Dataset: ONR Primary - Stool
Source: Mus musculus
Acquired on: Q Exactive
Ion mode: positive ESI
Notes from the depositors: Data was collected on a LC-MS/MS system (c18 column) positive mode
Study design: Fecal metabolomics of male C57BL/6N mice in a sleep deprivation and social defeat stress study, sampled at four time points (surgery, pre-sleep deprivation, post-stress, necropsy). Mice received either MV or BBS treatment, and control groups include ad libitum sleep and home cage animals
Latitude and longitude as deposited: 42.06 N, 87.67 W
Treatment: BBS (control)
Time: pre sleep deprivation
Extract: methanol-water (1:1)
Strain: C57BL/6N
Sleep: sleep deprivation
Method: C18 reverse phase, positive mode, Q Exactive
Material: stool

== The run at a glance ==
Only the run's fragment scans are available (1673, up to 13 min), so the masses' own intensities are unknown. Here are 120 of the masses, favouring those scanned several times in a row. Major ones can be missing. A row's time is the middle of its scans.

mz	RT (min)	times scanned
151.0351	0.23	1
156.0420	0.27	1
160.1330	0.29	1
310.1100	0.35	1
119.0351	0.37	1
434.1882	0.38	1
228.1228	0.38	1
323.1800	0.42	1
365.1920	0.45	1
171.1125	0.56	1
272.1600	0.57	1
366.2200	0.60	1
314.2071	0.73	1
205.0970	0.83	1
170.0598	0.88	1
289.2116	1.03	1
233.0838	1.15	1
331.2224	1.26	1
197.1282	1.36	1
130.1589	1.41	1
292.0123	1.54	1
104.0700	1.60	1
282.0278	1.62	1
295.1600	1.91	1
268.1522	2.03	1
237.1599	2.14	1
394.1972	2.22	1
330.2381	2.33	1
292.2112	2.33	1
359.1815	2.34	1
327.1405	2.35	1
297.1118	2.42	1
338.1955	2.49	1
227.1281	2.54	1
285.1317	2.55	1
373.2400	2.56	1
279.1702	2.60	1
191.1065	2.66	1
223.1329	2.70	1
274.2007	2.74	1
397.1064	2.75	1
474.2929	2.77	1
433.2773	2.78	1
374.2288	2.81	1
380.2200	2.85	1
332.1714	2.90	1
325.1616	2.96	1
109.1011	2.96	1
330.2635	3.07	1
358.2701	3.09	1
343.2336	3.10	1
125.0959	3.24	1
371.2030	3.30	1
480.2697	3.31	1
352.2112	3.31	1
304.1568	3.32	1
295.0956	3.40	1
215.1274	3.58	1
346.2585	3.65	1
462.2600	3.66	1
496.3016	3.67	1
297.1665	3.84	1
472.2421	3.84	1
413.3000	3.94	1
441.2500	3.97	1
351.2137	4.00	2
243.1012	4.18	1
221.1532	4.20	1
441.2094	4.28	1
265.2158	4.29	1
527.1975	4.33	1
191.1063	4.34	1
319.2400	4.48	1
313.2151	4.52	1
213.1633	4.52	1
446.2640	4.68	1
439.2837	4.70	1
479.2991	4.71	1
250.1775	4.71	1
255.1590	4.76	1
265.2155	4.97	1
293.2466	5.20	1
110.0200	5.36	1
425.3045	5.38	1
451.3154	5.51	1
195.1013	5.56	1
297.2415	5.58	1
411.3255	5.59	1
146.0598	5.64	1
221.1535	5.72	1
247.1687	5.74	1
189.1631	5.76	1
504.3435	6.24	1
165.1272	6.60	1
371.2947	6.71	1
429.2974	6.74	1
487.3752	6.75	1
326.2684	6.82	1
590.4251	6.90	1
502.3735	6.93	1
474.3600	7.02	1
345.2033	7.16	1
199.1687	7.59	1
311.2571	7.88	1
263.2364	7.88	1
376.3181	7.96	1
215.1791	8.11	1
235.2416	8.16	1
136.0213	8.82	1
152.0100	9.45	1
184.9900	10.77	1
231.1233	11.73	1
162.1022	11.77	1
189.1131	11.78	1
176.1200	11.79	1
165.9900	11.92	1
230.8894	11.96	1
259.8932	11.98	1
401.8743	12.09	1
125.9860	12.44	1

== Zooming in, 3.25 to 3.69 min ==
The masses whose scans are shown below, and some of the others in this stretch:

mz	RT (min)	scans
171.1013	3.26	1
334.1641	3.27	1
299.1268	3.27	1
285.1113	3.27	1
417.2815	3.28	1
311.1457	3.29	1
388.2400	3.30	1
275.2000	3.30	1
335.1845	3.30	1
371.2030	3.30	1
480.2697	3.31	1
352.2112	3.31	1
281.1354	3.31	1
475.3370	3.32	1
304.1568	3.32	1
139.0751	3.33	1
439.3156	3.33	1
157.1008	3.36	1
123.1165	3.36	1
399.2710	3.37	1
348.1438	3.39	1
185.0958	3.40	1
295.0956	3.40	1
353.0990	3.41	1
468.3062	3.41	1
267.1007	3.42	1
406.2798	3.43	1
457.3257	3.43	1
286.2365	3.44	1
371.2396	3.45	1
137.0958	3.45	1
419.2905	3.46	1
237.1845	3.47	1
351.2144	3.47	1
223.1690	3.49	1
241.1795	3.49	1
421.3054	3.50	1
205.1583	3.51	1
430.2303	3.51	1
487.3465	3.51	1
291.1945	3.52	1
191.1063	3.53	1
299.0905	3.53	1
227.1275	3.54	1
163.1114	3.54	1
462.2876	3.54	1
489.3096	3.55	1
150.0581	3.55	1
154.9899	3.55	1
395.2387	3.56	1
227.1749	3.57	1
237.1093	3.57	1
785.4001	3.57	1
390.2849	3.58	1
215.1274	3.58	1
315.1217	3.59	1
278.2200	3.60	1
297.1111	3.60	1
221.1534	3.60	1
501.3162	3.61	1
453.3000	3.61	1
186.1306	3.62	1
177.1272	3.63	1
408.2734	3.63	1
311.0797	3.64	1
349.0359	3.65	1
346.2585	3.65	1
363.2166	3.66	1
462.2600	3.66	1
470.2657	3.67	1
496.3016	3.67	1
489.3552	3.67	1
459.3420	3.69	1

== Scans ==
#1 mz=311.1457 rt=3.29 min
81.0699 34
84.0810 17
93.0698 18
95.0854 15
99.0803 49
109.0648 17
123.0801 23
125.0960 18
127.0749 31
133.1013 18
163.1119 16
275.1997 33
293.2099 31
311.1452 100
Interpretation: Low-mass fragments fit 133.1013 C10H13+, 127.0749 C7H11O2+, 125.0960 C8H13O+, 123.0801 C8H11O+, 109.0648 C7H9O+, 99.0803 C6H11O+, 95.0854 C7H11+, 93.0698 C7H9+, 84.0810 C5H10N+, 81.0699 C6H9+. Formula: undetermined. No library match.

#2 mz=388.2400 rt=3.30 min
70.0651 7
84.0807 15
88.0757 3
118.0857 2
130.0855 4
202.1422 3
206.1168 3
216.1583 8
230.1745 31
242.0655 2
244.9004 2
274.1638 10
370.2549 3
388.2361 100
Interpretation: Low-mass fragments fit 118.0857 C5H12NO2+, 88.0757 C4H10NO+, 84.0807 C5H10N+, 70.0651 C4H8N+. Formula: undetermined. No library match.

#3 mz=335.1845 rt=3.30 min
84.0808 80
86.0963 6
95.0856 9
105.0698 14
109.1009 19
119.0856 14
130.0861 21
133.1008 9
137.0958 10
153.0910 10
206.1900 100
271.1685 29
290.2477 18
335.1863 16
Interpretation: Losses from the precursor: CH2O2 + H2O to 271.1685. Low-mass fragments fit 153.0910 C9H13O2+, 137.0958 C9H13O+, 133.1008 C10H13+, 130.0861 C6H12NO2+, 119.0856 C9H11+, 109.1009 C8H13+, 105.0698 C8H9+, 95.0856 C7H11+, 86.0963 C5H12N+, 84.0808 C5H10N+. Formula: undetermined. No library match.

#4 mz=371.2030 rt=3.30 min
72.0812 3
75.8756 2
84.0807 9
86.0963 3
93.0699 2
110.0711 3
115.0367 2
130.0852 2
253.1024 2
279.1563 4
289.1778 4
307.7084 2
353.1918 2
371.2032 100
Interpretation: Losses from the precursor: H2O to 353.1918. Formula candidates: C15H27N6O5+, score 0.82. The first would be C15H26N6O5 as [M+H]+. If C15H27N6O5+: assigned product ions: 353.1918 C15H25N6O4+, 289.1778 C14H21N6O+, 279.1563 C12H19N6O2+, 110.0711 C5H8N3+, 93.0699 C7H9+, 86.0963 C5H12N+, 84.0807 C5H10N+, 72.0812 C4H10N+. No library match.

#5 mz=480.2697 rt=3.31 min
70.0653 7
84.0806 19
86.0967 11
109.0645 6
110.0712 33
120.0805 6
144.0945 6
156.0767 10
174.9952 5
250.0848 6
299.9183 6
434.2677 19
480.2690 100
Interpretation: Low-mass fragments fit 156.0767 C6H10N3O2+, 120.0805 C8H10N+, 110.0712 C5H8N3+, 109.0645 C7H9O+, 86.0967 C5H12N+, 84.0806 C5H10N+, 70.0653 C4H8N+. Formula: undetermined. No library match.

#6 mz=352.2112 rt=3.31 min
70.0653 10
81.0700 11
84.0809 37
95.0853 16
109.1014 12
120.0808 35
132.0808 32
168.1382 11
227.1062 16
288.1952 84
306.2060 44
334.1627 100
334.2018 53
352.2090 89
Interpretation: Losses from the precursor: H2O to 334.2018, CH2O2 to 306.2060, CH2O2 + H2O to 288.1952. Low-mass fragments fit 168.1382 C10H18NO+, 132.0808 C9H10N+, 120.0808 C8H10N+, 109.1014 C8H13+, 95.0853 C7H11+, 84.0809 C5H10N+, 81.0700 C6H9+, 70.0653 C4H8N+. Formula: undetermined. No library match.

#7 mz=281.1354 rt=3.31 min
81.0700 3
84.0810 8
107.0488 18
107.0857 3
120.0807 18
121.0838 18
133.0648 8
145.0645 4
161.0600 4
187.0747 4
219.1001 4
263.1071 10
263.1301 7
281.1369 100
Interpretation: Low-mass fragments fit 120.0807 C8H10N+, 107.0857 C8H11+, 84.0810 C5H10N+, 81.0700 C6H9+. Formula: undetermined. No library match.

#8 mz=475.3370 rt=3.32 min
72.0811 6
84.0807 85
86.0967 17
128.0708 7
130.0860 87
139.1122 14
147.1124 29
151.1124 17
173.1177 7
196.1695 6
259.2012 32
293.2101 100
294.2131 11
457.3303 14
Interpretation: Low-mass fragments fit 173.1177 C9H17O3+, 147.1124 C6H15N2O2+, 139.1122 C9H15O+, 130.0860 C6H12NO2+, 128.0708 C6H10NO2+, 86.0967 C5H12N+, 84.0807 C5H10N+, 72.0811 C4H10N+. Formula: undetermined. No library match.

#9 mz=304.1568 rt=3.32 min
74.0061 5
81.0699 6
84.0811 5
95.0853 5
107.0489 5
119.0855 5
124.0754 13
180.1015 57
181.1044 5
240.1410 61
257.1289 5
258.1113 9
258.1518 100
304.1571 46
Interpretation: Best formula C14H25NO4S as [M+H]+; not identified further.
Fragment ions:
304.1571 = C14H26NO4S+ (precursor)
258.1518 = C13H24NO2S+ loss of CH2O2
240.1410 = C13H22NOS+ loss of CH2O2 + H2O
180.1015 = C10H14NO2+
124.0754 = C7H10NO+ loss of C7H16O3S
119.0855 = C9H11+
107.0489 = C7H7O+
95.0853 = C7H11+
84.0811 = C5H10N+
81.0699 = C6H9+
74.0061 = C2H4NS+

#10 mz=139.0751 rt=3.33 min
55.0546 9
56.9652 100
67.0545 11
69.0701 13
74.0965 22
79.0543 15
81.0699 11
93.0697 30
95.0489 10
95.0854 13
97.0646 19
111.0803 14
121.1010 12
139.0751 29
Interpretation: The ion is C8H11O2+. (p = 0.93).
Fragment ions:
139.0751 = C8H11O2+ (precursor)
111.0803 = C7H11O+ loss of CO
97.0646 = C6H9O+ loss of C2H2O
95.0854 = C7H11+ loss of CO2
95.0489 = C6H7O+ loss of C2H4O
93.0697 = C7H9+ loss of CH2O2
81.0699 = C6H9+ loss of C2H2O2
79.0543 = C6H7+ loss of C2H4O2
69.0701 = C5H9+ loss of C3H2O2
67.0545 = C5H7+ loss of C3H4O2
55.0546 = C4H7+ loss of C4H4O2

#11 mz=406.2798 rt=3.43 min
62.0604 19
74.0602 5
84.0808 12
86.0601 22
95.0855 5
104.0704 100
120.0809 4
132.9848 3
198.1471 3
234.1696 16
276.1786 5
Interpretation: Ion formula probably C20H40NO7+. Another ion of the same compound would help confirm this. (p = 0.59).
Fragment ions:
234.1696 = C11H24NO4+ loss of C9H16O3
95.0855 = C7H11+

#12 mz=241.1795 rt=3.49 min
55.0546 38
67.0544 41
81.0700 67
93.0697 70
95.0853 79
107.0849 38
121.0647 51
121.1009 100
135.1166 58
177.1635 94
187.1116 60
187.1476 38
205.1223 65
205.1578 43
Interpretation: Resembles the [M+H]+ spectrum of 2-(7-hydroxy-6-methyloctyl)-2H-furan-5-one (CC(O)C(C)CCCCCC1C=CC(=O)O1, m/z 227.1642); the precursor differs by +CH2. So [M+H]+ of C14H24O3. The scaffold is a hypothesis.
Fragment ions:
205.1578 = C14H21O+ loss of 2 H2O
187.1476 = C14H19+ loss of 3 H2O
177.1635 = C13H21+ loss of CH2O2 + H2O
135.1166 = C10H15+ loss of C4H10O3
121.1009 = C9H13+ loss of C5H12O3
121.0647 = C8H9O+
107.0849 = C8H11+ loss of C6H14O3
95.0853 = C7H11+ loss of C7H14O3
93.0697 = C7H9+ loss of C7H16O3
81.0700 = C6H9+ loss of C8H16O3
67.0544 = C5H7+ loss of C9H18O3
55.0546 = C4H7+ loss of C10H18O3

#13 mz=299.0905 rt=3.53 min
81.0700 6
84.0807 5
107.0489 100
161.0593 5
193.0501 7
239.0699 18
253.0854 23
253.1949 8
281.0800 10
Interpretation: C17H15O5+; most likely C17H14O5 as [M+H]+. No structure assigned. (p = 0.82).
Fragment ions:
281.0800 = C17H13O4+ loss of H2O
253.0854 = C16H13O3+ loss of CH2O2
239.0699 = C15H11O3+ loss of C2H4O2
193.0501 = C10H9O4+ loss of C7H6O
161.0593 = C10H9O2+ loss of C7H6O3
107.0489 = C7H7O+ loss of C10H8O4
81.0700 = C6H9+
Structure candidates for C17H14O5 [M+H]+, most likely first:
O=C1C=C(c2ccc(O)cc2O)C(Cc2ccc(O)cc2)O1, p=0.49
O=C(O)C=C1c2ccc(O)cc2OC1Cc1ccc(O)cc1, p=0.04
O=C1OC(Cc2ccc(O)cc2)C(c2ccc(O)cc2)=C1O, p=0.03
other, p=0.44

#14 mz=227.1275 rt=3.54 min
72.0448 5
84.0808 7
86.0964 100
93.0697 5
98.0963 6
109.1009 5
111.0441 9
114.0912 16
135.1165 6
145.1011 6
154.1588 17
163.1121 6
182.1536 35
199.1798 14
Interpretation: Low-mass fragments fit 163.1121 C11H15O+, 135.1165 C10H15+, 111.0441 C6H7O2+, 98.0963 C6H12N+, 93.0697 C7H9+, 86.0964 C5H12N+, 84.0808 C5H10N+. Formula: undetermined. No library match.

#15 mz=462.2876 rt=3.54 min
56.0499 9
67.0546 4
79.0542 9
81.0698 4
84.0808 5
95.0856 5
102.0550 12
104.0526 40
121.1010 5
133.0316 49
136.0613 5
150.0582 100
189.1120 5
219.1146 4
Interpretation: Ion formula probably C23H44NO6S+. (p = 0.72).
Fragment ions:
189.1120 = C9H17O4+
150.0582 = C5H12NO2S+
133.0316 = C5H9O2S+
121.1010 = C9H13+
104.0526 = C4H10NS+
102.0550 = C4H8NO2+
95.0856 = C7H11+
84.0808 = C5H10N+
81.0698 = C6H9+
79.0542 = C6H7+
67.0546 = C5H7+
56.0499 = C3H6N+

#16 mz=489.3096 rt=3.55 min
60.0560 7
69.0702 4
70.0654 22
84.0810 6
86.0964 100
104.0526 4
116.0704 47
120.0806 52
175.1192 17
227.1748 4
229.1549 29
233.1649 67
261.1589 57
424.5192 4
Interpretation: Low-mass fragments fit 120.0806 C8H10N+, 116.0704 C5H10NO2+, 86.0964 C5H12N+, 84.0810 C5H10N+, 70.0654 C4H8N+. Formula candidates: C23H45N4O5S+, score 0.18. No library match.

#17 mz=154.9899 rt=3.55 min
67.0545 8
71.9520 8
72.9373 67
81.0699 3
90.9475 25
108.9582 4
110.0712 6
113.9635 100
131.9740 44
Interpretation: Likely inorganic or metal-containing ion. (p = 0.80)

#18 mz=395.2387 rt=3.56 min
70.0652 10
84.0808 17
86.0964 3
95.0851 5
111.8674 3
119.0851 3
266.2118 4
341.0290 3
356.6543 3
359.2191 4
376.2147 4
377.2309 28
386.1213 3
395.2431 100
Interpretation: Low-mass fragments fit 119.0851 C9H11+, 95.0851 C7H11+, 86.0964 C5H12N+, 84.0808 C5H10N+, 70.0652 C4H8N+. Formula: undetermined. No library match.

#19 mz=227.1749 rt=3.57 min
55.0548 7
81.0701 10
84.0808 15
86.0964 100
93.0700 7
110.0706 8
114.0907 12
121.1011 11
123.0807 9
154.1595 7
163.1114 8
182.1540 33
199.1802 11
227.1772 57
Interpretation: Losses from the precursor: CO to 199.1802, CH3NO to 182.1540. Formula candidates: C12H23N2O2+, score 0.82. If C12H23N2O2+: assigned product ions: 199.1802 C11H23N2O+, 182.1540 C11H20NO+, 163.1114 C11H15O+, 154.1595 C10H20N+, 123.0807 C8H11O+, 121.1011 C9H13+, 114.0907 C6H12NO+, 93.0700 C7H9+, 86.0964 C5H12N+, 84.0808 C5H10N+, 81.0701 C6H9+, 55.0548 C4H7+. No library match.

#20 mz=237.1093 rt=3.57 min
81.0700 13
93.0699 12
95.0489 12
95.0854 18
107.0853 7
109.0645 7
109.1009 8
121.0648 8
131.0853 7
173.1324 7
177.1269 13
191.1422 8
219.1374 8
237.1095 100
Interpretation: Low-mass fragments fit 109.1009 C8H13+, 109.0645 C7H9O+, 107.0853 C8H11+, 95.0854 C7H11+, 95.0489 C6H7O+, 93.0699 C7H9+, 81.0700 C6H9+. Formula: undetermined. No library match.

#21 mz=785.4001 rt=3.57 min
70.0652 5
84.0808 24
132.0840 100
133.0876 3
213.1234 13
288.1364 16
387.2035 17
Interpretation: Ion formula probably C38H57N8O8S+. (p = 0.80).
Fragment ions:
132.0840 = C6H14NS+
84.0808 = C5H10N+
70.0652 = C4H8N+

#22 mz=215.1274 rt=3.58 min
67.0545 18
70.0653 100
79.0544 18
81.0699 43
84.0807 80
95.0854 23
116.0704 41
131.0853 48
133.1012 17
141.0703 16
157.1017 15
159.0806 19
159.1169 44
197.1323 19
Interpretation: Low-mass fragments fit 95.0854 C7H11+, 84.0807 C5H10N+, 81.0699 C6H9+, 79.0544 C6H7+, 70.0653 C4H8N+, 67.0545 C5H7+. Formula: undetermined. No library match.

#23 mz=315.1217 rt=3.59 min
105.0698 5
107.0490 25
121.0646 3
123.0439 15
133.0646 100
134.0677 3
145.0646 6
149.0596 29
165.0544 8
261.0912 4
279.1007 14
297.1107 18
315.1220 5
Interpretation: C18H19O5+; most likely C18H18O5 as [M+H]+. No structure assigned. (p = 0.99). Likely class: Furanoid lignans.
Fragment ions:
315.1220 = C18H19O5+ (precursor)
297.1107 = C18H17O4+ loss of H2O
279.1007 = C18H15O3+ loss of 2 H2O
165.0544 = C9H9O3+ loss of C9H10O2
149.0596 = C9H9O2+ loss of C9H10O3
145.0646 = C10H9O+ loss of C8H10O4
133.0646 = C9H9O+ loss of C9H10O4
123.0439 = C7H7O2+ loss of C11H12O3
107.0490 = C7H7O+
105.0698 = C8H9+
Structure candidates for C18H18O5 [M+H]+, most likely first:
5-Hydroxyenterolactone, O=C1OCC(Cc2cccc(O)c2)C1Cc1cc(O)cc(O)c1, p=0.26
4'-Hydroxyenterolactone, O=C1OCC(Cc2ccc(O)c(O)c2)C1Cc1cccc(O)c1, p=0.10
4-Hydroxyenterolactone, O=C1OCC(Cc2cccc(O)c2)C1Cc1ccc(O)c(O)c1, p=0.08
6'-Hydroxyenterolactone, O=C1OCC(Cc2cc(O)ccc2O)C1Cc1cccc(O)c1, p=0.04
6-Hydroxyenterolactone, O=C1OCC(Cc2cccc(O)c2)C1Cc1cc(O)ccc1O, p=0.04
other, p=0.48

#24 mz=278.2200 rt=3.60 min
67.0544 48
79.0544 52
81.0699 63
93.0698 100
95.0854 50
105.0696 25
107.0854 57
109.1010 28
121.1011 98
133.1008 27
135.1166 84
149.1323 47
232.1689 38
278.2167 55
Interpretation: Low-mass fragments fit 109.1010 C8H13+, 95.0854 C7H11+, 81.0699 C6H9+, 67.0544 C5H7+. Formula: undetermined. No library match.

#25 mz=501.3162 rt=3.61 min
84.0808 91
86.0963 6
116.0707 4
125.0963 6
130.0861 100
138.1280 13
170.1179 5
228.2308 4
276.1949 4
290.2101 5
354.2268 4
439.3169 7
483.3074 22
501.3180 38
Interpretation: Losses from the precursor: H2O to 483.3074. Formula candidates: C25H45N2O8+, score 0.83. The first would be C25H44N2O8 as [M+H]+. If C25H45N2O8+: fragments: 483.3074 C25H43N2O7+, 439.3169 C24H43N2O5+, 354.2268 C19H32NO5+, 290.2101 C18H28NO2+, 276.1949 C17H26NO2+, 170.1179 C9H16NO2+, 138.1280 C9H16N+, 130.0861 C6H12NO2+, 125.0963 C8H13O+, 116.0707 C5H10NO2+, 86.0963 C5H12N+, 84.0808 C5H10N+. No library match.

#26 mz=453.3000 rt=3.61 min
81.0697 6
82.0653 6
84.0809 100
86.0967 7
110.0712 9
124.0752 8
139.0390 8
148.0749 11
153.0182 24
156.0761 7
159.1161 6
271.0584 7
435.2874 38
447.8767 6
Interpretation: Low-mass fragments fit 159.1161 C12H15+, 156.0761 C6H10N3O2+, 139.0390 C7H7O3+, 124.0752 C7H10NO+, 110.0712 C5H8N3+, 86.0967 C5H12N+, 84.0809 C5H10N+, 82.0653 C5H8N+, 81.0697 C6H9+. Formula: undetermined. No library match.

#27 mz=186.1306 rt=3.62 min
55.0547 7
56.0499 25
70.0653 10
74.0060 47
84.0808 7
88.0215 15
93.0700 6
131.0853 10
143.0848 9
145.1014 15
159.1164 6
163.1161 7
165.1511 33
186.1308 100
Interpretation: Ion formula probably C10H20NS+. (p = 0.55).
Fragment ions:
186.1308 = C10H20NS+ (precursor)
93.0700 = C7H9+
88.0215 = C3H6NS+ loss of C7H14
84.0808 = C5H10N+ loss of C5H10S
74.0060 = C2H4NS+ loss of C8H16
70.0653 = C4H8N+ loss of C6H12S
56.0499 = C3H6N+ loss of C7H14S
55.0547 = C4H7+ loss of C6H13NS

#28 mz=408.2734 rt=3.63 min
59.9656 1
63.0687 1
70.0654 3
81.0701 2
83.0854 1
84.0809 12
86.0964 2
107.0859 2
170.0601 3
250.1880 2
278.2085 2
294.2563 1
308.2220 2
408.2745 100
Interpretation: Ion formula probably C23H38NO5+. (p = 0.74).
Fragment ions:
408.2745 = C23H38NO5+ (precursor)
308.2220 = C18H30NO3+ loss of C5H8O2
170.0601 = C11H8NO+
107.0859 = C8H11+
86.0964 = C5H12N+
84.0809 = C5H10N+
83.0854 = C6H11+
81.0701 = C6H9+
70.0654 = C4H8N+
Structure candidates for C23H37NO5 [M+H]+, most likely first:
CCCC=CC=CC=C(C)C1OCC(C)C(OC)C1OC(=O)CNCCC(C)=O, p=0.08
CCCCCC(O)CC(CCc1ccc(O)c(OC2CCNCC2)c1)OC(C)=O, p=0.04
other, p=0.88

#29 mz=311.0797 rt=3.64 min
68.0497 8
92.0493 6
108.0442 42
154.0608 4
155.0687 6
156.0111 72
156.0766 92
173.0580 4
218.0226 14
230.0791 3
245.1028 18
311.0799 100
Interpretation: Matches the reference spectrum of Sulfadimethoxine. Formula C12H14N4O4S, ion [M+H]+, structure COc1cc(NS(=O)(=O)c2ccc(N)cc2)nc(OC)n1. Alternative with the same formula: Sulfadoxine (COc1ncnc(NS(=O)(=O)c2ccc(N)cc2)c1OC). (Benzene and substituted derivatives).
Fragment ions:
311.0799 = C12H15N4O4S+ (precursor)
245.1028 = C12H13N4O2+ loss of H2O2S
218.0226 = C6H8N3O4S+ loss of C6H7N
156.0766 = C6H10N3O2+ loss of C6H5NO2S
156.0111 = C6H6NO2S+ loss of C6H9N3O2
154.0608 = C6H8N3O2+ loss of C6H7NO2S
108.0442 = C6H6NO+
92.0493 = C6H6N+

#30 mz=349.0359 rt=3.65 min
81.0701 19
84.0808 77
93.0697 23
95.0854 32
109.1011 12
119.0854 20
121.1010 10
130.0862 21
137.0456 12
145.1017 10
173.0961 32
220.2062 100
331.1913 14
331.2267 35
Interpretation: Elutes with scan 29, and together they fit one molecule, C12H14N4O4S, as [M+H]+ there and [M+K]+ here. The ion is then C12H14KN4O4S+.
Fragment ions:
137.0456 = C5H5N4O+
130.0862 = C6H12NO2+
121.1010 = C9H13+
119.0854 = C9H11+
109.1011 = C8H13+
95.0854 = C7H11+
93.0697 = C7H9+
84.0808 = C5H10N+
81.0701 = C6H9+

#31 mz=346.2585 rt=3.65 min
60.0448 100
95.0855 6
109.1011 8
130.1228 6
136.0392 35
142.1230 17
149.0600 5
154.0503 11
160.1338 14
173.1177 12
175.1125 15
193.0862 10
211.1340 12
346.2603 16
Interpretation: C18H36NO5+; most likely C18H35NO5 as [M+H]+. No structure assigned. This scan alone may not settle the call. (p = 0.81).
Fragment ions:
346.2603 = C18H36NO5+ (precursor)
175.1125 = C12H15O+
173.1177 = C9H17O3+ loss of C9H19NO2
160.1338 = C8H18NO2+ loss of C10H18O3
154.0503 = C7H8NO3+
149.0600 = C9H9O2+
142.1230 = C8H16NO+
136.0392 = C7H6NO2+
130.1228 = C7H16NO+
109.1011 = C8H13+
95.0855 = C7H11+
60.0448 = C2H6NO+

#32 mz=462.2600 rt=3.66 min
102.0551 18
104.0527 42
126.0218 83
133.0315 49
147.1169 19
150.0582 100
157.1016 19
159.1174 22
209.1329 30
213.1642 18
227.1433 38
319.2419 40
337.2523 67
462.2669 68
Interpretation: Low-mass fragments fit 157.1016 C12H13+, 147.1169 C11H15+, 102.0551 C4H8NO2+. Formula: undetermined. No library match.

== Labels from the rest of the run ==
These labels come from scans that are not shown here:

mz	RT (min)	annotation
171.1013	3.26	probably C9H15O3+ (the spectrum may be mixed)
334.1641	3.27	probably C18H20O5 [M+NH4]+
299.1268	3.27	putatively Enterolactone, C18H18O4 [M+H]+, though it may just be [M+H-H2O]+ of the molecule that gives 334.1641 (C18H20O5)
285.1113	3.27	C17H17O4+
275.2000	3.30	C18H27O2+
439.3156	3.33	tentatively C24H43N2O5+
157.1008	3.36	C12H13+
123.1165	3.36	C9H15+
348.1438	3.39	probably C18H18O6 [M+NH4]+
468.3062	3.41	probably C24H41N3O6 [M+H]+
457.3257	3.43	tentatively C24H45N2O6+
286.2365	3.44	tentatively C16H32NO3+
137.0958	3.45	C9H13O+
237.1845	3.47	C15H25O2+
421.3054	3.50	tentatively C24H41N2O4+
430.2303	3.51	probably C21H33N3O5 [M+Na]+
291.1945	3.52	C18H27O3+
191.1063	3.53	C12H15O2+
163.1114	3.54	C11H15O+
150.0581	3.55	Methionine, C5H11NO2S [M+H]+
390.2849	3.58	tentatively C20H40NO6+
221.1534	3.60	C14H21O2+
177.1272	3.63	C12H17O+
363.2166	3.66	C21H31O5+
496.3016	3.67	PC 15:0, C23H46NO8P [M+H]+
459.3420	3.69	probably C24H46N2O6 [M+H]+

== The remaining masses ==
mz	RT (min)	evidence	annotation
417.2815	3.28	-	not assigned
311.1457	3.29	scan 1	not assigned
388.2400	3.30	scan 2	not assigned
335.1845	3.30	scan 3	not assigned
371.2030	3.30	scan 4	not assigned
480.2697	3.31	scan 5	not assigned
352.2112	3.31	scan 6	not assigned
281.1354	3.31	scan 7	not assigned
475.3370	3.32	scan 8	not assigned
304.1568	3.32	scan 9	probably C14H25NO4S [M+H]+
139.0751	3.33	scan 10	C8H11O2+
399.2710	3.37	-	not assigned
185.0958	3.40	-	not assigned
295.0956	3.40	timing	probably [M+H-2H2O]+ of the molecule that gives 348.1438 (C18H18O6)
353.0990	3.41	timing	probably [M+Na]+ of the molecule that gives 348.1438 (C18H18O6)
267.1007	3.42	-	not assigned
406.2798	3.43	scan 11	tentatively C20H40NO7+
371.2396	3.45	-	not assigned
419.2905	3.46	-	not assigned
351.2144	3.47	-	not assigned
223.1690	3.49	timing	probably [M+H-H2O]+ of the molecule that gives 241.1795 (C14H24O3)
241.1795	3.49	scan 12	probably C14H24O3 [M+H]+
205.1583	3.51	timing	probably [M+H-2H2O]+ of the molecule that gives 241.1795 (C14H24O3)
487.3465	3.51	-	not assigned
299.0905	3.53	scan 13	probably C17H14O5 [M+H]+
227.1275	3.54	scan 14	not assigned
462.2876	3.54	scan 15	tentatively C23H44NO6S+
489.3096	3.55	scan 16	not assigned
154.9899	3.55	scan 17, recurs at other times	probably an inorganic or metal-containing ion (perhaps background, or a peak's tail)
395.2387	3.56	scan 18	not assigned
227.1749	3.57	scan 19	not assigned
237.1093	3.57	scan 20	not assigned
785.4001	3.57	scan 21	tentatively C38H57N8O8S+
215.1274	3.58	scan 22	not assigned
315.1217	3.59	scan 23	probably C18H18O5 [M+H]+
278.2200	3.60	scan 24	not assigned
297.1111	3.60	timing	probably [M+H-H2O]+ of the molecule that gives 315.1217 (C18H18O5)
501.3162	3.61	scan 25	not assigned
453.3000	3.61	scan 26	not assigned
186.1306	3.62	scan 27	tentatively C10H20NS+
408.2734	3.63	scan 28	tentatively C23H38NO5+
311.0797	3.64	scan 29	putatively Sulfadimethoxine or an isomer, C12H14N4O4S [M+H]+, often an added standard
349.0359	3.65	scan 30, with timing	probably [M+K]+ of the molecule that gives 311.0797 (putatively Sulfadimethoxine or an isomer), often an added standard
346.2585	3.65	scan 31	probably C18H35NO5 [M+H]+
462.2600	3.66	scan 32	not assigned
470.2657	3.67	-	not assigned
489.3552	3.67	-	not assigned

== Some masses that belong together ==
- At 3.39 min, 3 masses probably come from one molecule, C18H18O6: 348.1438 [M+NH4]+, 353.0990 [M+Na]+ and 295.0956 [M+H-2H2O]+.
- At 3.49 min, 3 masses probably come from one molecule, C14H24O3: 241.1795 [M+H]+, 223.1690 [M+H-H2O]+ and 205.1583 [M+H-2H2O]+.
- At 3.59 min, 2 masses probably come from one molecule, C18H18O5: 315.1217 [M+H]+ and 297.1111 [M+H-H2O]+.
- At 3.64 min, 2 masses probably come from one molecule, putatively Sulfadimethoxine or an isomer (C12H14N4O4S), often an added standard: 311.0797 [M+H]+ and 349.0359 [M+K]+.